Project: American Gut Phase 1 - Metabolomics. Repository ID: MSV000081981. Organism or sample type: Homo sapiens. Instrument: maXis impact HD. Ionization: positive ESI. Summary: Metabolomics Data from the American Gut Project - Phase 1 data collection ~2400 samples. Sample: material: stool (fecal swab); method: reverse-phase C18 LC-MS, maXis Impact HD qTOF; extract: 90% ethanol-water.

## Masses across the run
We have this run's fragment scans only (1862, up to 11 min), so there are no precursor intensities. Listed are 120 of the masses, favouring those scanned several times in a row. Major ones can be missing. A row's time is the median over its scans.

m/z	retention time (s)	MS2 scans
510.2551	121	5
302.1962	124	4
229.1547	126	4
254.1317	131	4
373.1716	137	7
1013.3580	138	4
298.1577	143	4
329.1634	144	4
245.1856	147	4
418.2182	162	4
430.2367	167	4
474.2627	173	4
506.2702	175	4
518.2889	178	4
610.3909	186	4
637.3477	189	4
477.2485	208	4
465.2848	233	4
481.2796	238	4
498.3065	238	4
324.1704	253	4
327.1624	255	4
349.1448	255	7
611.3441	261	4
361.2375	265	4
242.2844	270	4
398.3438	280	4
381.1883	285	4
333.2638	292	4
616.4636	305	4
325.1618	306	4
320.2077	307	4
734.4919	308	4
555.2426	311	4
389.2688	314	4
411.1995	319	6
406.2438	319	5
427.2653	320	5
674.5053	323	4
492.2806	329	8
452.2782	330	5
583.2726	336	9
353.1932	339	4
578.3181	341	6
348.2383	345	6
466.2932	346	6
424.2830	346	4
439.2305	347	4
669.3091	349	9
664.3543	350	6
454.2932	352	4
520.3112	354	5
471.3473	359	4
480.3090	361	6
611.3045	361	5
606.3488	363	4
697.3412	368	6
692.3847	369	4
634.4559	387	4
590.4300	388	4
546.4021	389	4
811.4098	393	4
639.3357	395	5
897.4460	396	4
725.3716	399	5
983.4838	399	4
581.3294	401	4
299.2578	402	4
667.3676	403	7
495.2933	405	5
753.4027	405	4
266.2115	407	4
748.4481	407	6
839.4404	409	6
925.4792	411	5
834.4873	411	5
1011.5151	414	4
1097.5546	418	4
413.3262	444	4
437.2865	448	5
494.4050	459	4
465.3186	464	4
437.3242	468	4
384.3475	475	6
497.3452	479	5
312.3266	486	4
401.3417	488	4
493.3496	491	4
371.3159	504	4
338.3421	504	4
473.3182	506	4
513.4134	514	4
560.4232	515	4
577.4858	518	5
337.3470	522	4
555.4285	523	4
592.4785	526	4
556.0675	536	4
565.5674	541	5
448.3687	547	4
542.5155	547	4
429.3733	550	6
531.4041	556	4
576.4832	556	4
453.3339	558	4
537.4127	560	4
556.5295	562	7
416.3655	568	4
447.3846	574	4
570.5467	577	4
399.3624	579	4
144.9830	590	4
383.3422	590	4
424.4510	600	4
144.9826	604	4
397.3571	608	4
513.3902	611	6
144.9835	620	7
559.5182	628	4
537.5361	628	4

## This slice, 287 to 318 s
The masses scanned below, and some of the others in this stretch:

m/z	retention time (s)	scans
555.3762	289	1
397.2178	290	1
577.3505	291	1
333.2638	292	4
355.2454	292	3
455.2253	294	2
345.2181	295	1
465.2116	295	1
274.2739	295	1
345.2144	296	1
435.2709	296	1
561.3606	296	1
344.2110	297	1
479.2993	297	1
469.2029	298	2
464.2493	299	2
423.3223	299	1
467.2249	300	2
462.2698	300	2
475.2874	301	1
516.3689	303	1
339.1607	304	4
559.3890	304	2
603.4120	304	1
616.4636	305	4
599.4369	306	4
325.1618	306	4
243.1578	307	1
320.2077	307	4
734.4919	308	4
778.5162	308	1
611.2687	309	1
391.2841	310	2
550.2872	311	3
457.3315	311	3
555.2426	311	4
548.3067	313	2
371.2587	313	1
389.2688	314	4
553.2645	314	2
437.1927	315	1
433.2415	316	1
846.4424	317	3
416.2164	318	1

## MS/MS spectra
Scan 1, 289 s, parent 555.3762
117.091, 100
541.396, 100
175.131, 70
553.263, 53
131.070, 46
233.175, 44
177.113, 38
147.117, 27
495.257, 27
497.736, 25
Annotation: By mass alone: 147.117 C11H15+, 131.070 C6H11O3+, 117.091 C6H13O2+. No confident formula. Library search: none.

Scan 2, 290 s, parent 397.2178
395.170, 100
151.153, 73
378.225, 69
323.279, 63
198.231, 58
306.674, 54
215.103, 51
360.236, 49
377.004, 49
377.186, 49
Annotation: No confident formula. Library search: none.

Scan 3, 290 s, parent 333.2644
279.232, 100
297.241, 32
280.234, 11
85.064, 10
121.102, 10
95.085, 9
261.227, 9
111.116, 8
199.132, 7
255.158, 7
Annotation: Ion C18H37O5+, likely [M+H]+ of C18H36O5; structure open. Confidence 0.83. Class: Fatty Acyls.
Ranked candidates for C18H36O5 [M+H]+:
  Isophloionolic acid, O=C(O)CCCCCCCC(O)C(O)CCCCCCCCO (0.10)
  9,10,13-trihydroxystearic acid, CCCCCC(O)CCC(O)C(O)CCCCCCCC(=O)O (0.09)
  9,10,12-trihydroxyoctadecanoic acid, CCCCCCC(O)CC(O)C(O)CCCCCCCC(=O)O (0.04)
  not listed (0.77)
Fragment ions:
  85.064 C5H9O+
  95.085 C7H11+
  111.116 C8H15+
  279.232 C18H31O2+ (loss of 3 H2O)
  297.241 C18H33O3+ (loss of 2 H2O)

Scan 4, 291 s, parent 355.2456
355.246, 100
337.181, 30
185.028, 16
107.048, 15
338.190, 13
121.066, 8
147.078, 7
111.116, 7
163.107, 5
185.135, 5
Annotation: Appears at about the same time as scan 3, and together they fit one molecule, C18H36O5, as [M+H]+ there and [M+Na]+ here. So this ion is probably C18H36NaO5+.

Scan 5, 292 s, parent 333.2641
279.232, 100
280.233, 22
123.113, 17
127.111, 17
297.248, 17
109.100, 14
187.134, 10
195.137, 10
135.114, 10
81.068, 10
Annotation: Ion C18H37O5+, likely [M+H]+ of C18H36O5; structure open. A better scan would help confirm this. Confidence 0.78.
Ranked candidates for C18H36O5 [M+H]+:
  Isophloionolic acid, O=C(O)CCCCCCCC(O)C(O)CCCCCCCCO (0.06)
  9,10,12-trihydroxyoctadecanoic acid, CCCCCCC(O)CC(O)C(O)CCCCCCCC(=O)O (0.04)
  9,10,13-trihydroxystearic acid, CCCCCC(O)CCC(O)C(O)CCCCCCCC(=O)O (0.03)
  not listed (0.87)
Fragment ions:
  127.111 C8H15O+
  187.134 C10H19O3+
  279.232 C18H31O2+ (loss of 3 H2O)

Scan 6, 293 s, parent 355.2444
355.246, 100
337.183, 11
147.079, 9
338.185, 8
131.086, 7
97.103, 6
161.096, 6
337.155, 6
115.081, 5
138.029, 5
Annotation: Comes out with scan 3, and together they fit one molecule, C18H36O5, as [M+H]+ there and [M+Na]+ here. The ion is then C18H36NaO5+.

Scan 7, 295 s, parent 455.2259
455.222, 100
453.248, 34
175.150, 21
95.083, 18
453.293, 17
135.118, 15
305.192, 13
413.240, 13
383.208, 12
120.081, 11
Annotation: By mass alone: 120.081 C8H10N+. No confident formula. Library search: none.

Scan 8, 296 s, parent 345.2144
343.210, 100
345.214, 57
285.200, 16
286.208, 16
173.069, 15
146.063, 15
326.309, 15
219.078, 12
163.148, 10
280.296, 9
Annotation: By mass alone: 163.148 C12H19+. No confident formula. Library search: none.

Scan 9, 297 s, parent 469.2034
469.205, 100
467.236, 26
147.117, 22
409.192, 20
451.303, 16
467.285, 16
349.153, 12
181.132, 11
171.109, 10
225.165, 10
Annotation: Composition C21H34NaO10+; not identified further. A better scan would help confirm this.

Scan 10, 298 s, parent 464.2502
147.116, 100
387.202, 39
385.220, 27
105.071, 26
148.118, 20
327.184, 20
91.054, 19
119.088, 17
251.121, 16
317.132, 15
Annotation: Ion formula probably C21H38NO10+. A better scan would help confirm this. Confidence 0.88.
Fragment ions:
  91.054 C7H7+
  147.116 C11H15+
  327.184 C20H25NO3+•
  385.220 C20H33O7+ (loss of CH5NO3)
  387.202 C19H31O8+ (loss of C2H7NO2)

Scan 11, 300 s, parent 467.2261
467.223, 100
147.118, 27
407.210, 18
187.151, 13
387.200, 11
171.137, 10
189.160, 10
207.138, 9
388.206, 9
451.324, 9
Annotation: Ion formula probably C22H36NaO9+. A better scan would help confirm this.

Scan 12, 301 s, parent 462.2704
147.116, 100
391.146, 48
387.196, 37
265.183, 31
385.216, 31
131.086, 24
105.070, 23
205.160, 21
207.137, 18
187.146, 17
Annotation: Ion formula probably C22H40NO9+. A better scan would help confirm this.

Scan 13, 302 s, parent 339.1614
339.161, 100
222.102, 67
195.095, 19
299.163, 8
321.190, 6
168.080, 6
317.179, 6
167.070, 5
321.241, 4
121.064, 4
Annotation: Ion formula probably C22H19N4+. A better scan would help confirm this. Confidence 0.53.
Ranked candidates for C22H18N4 [M+H]+:
  2,5-bis(3-indolylmethyl)pyrazine, c1ccc2c(Cc3cnc(Cc4c[nH]c5ccccc45)cn3)c[nH]c2c1 (0.20)
  not listed (0.80)
Fragment ions:
  168.080 C12H10N+
  222.102 C14H12N3+
  339.161 C22H19N4+ precursor

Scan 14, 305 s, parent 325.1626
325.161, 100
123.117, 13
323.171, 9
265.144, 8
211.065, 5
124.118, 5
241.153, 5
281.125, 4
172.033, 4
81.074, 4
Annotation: Ion formula probably C15H26NaO6+. A better scan would help confirm this.

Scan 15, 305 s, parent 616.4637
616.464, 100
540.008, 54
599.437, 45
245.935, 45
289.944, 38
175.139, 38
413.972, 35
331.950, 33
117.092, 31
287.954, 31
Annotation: Ion formula probably C30H66NO11+. A better scan would help confirm this. Some main peaks are unassigned, so the spectrum may be mixed.

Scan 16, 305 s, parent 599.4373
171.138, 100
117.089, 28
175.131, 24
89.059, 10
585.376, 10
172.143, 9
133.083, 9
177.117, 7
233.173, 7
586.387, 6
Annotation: [M+H]+ of C30H62O11; best candidate, uncertain: PPG (10), CC(O)COC(C)COC(C)COC(C)COC(C)COC(C)COC(C)COC(C)COC(C)COC(C)CO. A better scan would help confirm this. Confidence 0.56.
Ranked candidates for C30H62O11 [M+H]+:
  PPG (10), CC(O)COC(C)COC(C)COC(C)COC(C)COC(C)COC(C)COC(C)COC(C)COC(C)CO (0.56)
  CC(O)COC(C)COC(C)COC(C)COC(C)COCC(C)OCC(C)OCC(C)OCC(C)OCC(C)O (0.14)
  not listed (0.30)
Fragment ions:
  89.059 C4H9O2+
  171.138 C10H19O2+
  233.173 C12H25O4+

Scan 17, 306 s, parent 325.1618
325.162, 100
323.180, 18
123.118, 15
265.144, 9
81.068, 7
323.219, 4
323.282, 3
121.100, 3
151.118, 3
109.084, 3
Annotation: Ion formula probably C15H26NaO6+.

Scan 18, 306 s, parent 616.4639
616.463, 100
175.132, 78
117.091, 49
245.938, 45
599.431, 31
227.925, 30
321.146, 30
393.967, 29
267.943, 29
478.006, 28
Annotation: Elutes with scan 16, and together they fit one molecule, C30H62O11, as [M+H]+ there and [M+NH4]+ here. The ion is then C30H66NO11+.

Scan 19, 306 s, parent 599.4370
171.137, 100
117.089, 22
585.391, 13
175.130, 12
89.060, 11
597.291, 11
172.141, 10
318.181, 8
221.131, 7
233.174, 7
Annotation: [M+H]+ of C30H62O11; best candidate, uncertain: PPG (10), CC(O)COC(C)COC(C)COC(C)COC(C)COC(C)COC(C)COC(C)COC(C)COC(C)CO. A better scan would help confirm this. Confidence 0.56.
Ranked candidates for C30H62O11 [M+H]+:
  PPG (10), CC(O)COC(C)COC(C)COC(C)COC(C)COC(C)COC(C)COC(C)COC(C)COC(C)CO (0.56)
  CC(O)COC(C)COC(C)COC(C)COC(C)COCC(C)OCC(C)OCC(C)OCC(C)OCC(C)O (0.14)
  not listed (0.30)
Fragment ions:
  89.060 C4H9O2+
  171.137 C10H19O2+
  221.131 C17H17+
  233.174 C12H25O4+

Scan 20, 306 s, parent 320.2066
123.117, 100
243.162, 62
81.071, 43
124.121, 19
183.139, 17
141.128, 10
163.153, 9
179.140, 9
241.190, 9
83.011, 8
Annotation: Ion formula probably C15H30NO6+. This ion alone may not settle the call. Confidence 0.71.
Fragment ions:
  123.117 C9H15+
  141.128 C9H17O+
  183.139 C11H19O2+

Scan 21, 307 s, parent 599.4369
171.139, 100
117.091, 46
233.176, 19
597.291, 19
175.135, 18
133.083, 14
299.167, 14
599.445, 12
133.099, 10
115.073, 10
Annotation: [M+H]+ of C30H62O11; probably PPG (10), CC(O)COC(C)COC(C)COC(C)COC(C)COC(C)COC(C)COC(C)COC(C)COC(C)CO or a near isomer. A better scan would help confirm this. Confidence 0.70.
Ranked candidates for C30H62O11 [M+H]+:
  PPG (10), CC(O)COC(C)COC(C)COC(C)COC(C)COC(C)COC(C)COC(C)COC(C)COC(C)CO (0.42)
  CC(O)COC(C)COC(C)COC(C)COC(C)COCC(C)OCC(C)OCC(C)OCC(C)OCC(C)O (0.15)
  not listed (0.43)
Fragment ions:
  117.091 C6H13O2+
  171.139 C10H19O2+

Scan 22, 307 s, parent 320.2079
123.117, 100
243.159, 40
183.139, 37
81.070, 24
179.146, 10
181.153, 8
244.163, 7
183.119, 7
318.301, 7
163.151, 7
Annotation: Ion formula probably C15H30NO6+. This ion alone may not settle the call. Confidence 0.65.
Fragment ions:
  81.070 C6H9+
  123.117 C9H15+
  243.159 C13H23O4+ (loss of C2H7NO2)

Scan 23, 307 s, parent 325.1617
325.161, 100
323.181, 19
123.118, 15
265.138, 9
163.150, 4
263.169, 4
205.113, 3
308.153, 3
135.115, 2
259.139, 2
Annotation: Ion formula probably C15H26NaO6+. A better scan would help confirm this.

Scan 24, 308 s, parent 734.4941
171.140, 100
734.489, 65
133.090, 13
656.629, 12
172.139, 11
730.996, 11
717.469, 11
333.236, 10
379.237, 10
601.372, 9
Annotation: Ion formula probably C34H72NO15+. A better scan would help confirm this.

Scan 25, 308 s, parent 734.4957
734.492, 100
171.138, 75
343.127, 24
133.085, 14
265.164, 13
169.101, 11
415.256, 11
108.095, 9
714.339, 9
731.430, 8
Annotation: By mass alone: 169.101 C13H13+. No confident formula. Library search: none.

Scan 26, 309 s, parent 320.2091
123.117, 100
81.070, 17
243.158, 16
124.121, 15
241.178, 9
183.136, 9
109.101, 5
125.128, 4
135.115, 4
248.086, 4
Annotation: By mass alone: 123.117 C9H15+, 81.070 C6H9+. No confident formula. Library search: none.

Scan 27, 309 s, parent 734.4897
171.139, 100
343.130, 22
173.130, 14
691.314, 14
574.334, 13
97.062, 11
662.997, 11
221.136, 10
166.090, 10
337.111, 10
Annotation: [M+NH4]+ of C34H68O15; best candidate, uncertain: CCCCCCCC(=O)OCCOCCOCCOCCOCCOCCOCCOCCOCCOCCOCCOCCOCCO. Confidence 0.63. Class: Fatty Acyls. A better scan would help confirm this.
Ranked candidates for C34H68O15 [M+NH4]+:
  CCCCCCCC(=O)OCCOCCOCCOCCOCCOCCOCCOCCOCCOCCOCCOCCOCCO (0.63)
  CCCCC(CC)C(=O)OCCOCCOCCOCCOCCOCCOCCOCCOCCOCCOCCOCCOCCO (0.03)
  not listed (0.34)
Fragment ions:
  171.139 C10H19O2+
  337.111 C13H21O10+

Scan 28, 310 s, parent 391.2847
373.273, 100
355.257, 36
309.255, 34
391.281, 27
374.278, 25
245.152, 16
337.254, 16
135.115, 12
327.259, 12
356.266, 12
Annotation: Composition C24H39O4+; not identified further.

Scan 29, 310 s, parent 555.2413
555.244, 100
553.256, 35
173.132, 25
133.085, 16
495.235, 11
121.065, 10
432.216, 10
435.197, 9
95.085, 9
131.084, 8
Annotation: Ion formula probably C25H40NaO12+. A better scan would help confirm this.

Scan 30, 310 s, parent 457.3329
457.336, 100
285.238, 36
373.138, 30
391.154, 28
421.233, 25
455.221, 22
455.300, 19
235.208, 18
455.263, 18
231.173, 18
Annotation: No confident formula. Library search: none.

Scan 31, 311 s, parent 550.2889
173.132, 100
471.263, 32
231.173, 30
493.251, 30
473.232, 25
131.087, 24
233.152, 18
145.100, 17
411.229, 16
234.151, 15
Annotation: Ion formula probably C25H44NO12+. A better scan would help confirm this. Confidence 0.81.
Fragment ions:
  145.100 C11H13+
  173.132 C13H17+
  231.173 C16H23O+
  233.152 C15H21O2+
  493.251 C22H39NO11+•

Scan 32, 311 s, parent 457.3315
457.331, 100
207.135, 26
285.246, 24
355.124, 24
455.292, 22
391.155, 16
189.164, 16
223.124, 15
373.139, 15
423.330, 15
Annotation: Ion formula probably C29H45O4+. Some main peaks are unassigned, so the spectrum may be mixed.

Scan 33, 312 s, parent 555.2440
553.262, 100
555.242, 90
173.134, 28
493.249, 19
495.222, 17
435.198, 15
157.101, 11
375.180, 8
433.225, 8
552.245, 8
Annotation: Ion formula probably C25H40NaO12+. A better scan would help confirm this.

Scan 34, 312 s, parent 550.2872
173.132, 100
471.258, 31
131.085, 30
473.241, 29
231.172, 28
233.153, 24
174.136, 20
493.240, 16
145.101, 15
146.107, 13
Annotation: Ion formula probably C25H44NO12+. A better scan would help confirm this. Confidence 0.81.
Fragment ions:
  131.085 C10H11+
  145.101 C11H13+
  173.132 C13H17+
  233.153 C15H21O2+
  471.258 C24H39O9+ (loss of CH5NO3)

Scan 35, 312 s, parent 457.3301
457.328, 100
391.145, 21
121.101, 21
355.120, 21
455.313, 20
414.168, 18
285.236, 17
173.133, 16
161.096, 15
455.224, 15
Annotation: Ion formula probably C29H45O4+.

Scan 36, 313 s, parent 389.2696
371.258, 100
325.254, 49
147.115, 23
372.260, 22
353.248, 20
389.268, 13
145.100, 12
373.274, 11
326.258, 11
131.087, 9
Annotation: Composition C24H37O4+; not identified further. A better scan would help confirm this. Confidence 0.97.
Ranked candidates for C24H36O4 [M+H]+:
  3,12-Diketocholanic acid, CC(CCC(=O)O)C1CCC2C3CCC4CC(=O)CCC4(C)C3CC(=O)C12C (0.21)
  not listed (0.79)
Fragment ions:
  325.254 C23H33O+ (loss of CH2O2 + H2O)
  353.248 C24H33O2+ (loss of 2 H2O)
  371.258 C24H35O3+ (loss of H2O)
  389.268 C24H37O4+ precursor

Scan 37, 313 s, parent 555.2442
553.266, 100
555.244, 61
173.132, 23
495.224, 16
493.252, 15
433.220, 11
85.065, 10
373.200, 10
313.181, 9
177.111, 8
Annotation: Ion formula probably C25H40NaO12+. A better scan would help confirm this.

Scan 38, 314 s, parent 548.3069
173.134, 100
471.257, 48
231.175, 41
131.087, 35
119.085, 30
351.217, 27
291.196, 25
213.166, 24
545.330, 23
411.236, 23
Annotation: Ion formula probably C26H46NO11+. A better scan would help confirm this.

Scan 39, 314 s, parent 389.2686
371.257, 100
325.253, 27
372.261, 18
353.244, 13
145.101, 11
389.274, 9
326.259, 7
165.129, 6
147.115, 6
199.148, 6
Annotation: Composition C24H37O4+; not identified further. Confidence 0.98. Class: Steroids and steroid derivatives. A better scan would help confirm this.
Ranked candidates:
  CC(CCC(=O)O)C1CCC2C3C(O)C(O)C4CC(O)CCC4(C)C3CC(O)C12C as [M+H-2H2O]+ (0.15)
  3,12-Diketocholanic acid, CC(CCC(=O)O)C1CCC2C3CCC4CC(=O)CCC4(C)C3CC(=O)C12C as [M+H]+ (0.08)
  3beta,7alpha,12alpha-Trihydroxychol-5-en-24-oic Acid, CC(CCC(=O)O)C1CCC2C3C(O)C=C4CC(O)CCC4(C)C3CC(O)C12C as [M+H-H2O]+ (0.04)
  3,6-Diketocholanic acid, CC(CCC(=O)O)C1CCC2C3CC(=O)C4CC(=O)CCC4(C)C3CCC12C as [M+H]+ (0.03)
  3,7-Diketocholanic acid, CC(CCC(=O)O)C1CCC2C3C(=O)CC4CC(=O)CCC4(C)C3CCC12C as [M+H]+ (0.03)
  not listed (0.67)
Fragment ions:
  145.101 C11H13+
  199.148 C15H19+
  325.253 C23H33O+ (loss of CH2O2 + H2O)
  371.257 C24H35O3+ (loss of H2O)

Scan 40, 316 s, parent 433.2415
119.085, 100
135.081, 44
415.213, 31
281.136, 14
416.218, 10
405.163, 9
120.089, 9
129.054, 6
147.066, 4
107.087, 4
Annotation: By mass alone: 135.081 C9H11O+, 119.085 C9H11+. No confident formula. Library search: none.

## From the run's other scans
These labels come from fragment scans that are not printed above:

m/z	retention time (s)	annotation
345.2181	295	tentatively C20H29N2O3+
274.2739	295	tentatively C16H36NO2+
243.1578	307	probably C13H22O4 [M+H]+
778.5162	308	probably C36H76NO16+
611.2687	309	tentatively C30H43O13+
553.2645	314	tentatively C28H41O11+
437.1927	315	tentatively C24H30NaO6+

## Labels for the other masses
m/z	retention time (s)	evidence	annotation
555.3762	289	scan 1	unknown
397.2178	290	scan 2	unknown
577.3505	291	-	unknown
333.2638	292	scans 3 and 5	probably C18H36O5 [M+H]+
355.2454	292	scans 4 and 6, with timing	probably [M+Na]+ of the molecule that gives 333.2638 (C18H36O5)
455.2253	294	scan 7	unknown
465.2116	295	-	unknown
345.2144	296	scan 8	unknown
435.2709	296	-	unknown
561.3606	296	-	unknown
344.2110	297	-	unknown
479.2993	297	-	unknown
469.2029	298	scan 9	probably C21H34NaO10+
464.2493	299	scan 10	tentatively C21H38NO10+
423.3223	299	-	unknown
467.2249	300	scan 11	tentatively C22H36NaO9+
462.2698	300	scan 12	tentatively C22H40NO9+
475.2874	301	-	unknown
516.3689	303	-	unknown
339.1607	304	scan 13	tentatively C22H19N4+
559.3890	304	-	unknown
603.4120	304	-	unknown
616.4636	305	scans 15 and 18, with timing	probably [M+NH4]+ of the molecule that gives 599.4369 (likely PPG (10) or an isomer), usually a lab contaminant
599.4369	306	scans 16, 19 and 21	likely PPG (10) or an isomer, C30H62O11 [M+H]+, usually a lab contaminant
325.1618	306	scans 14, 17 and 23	tentatively C15H26NaO6+
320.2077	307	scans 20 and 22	tentatively C15H30NO6+
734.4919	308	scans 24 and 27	tentatively CCCCCCCC(=O)OCCOCCOCCOCCOCCOCCOCCOCCOCCOCCOCCOCCOCCO, C34H68O15 [M+NH4]+, usually a lab contaminant
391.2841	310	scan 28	probably C24H39O4+
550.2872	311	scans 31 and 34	tentatively C25H44NO12+
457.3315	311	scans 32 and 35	tentatively C29H45O4+ (the spectrum may be mixed)
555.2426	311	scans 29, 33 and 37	tentatively C25H40NaO12+
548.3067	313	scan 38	tentatively C26H46NO11+
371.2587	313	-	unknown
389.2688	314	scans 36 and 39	probably C24H37O4+
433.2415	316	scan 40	unknown
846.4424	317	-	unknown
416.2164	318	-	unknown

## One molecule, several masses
- At 292 s, 2 masses probably come from one molecule, C18H36O5: 333.2638 [M+H]+ and 355.2454 [M+Na]+.
- At 306 s, 2 masses probably come from one molecule, likely PPG (10) or an isomer (C30H62O11), usually a lab contaminant: 599.4369 [M+H]+ and 616.4636 [M+NH4]+.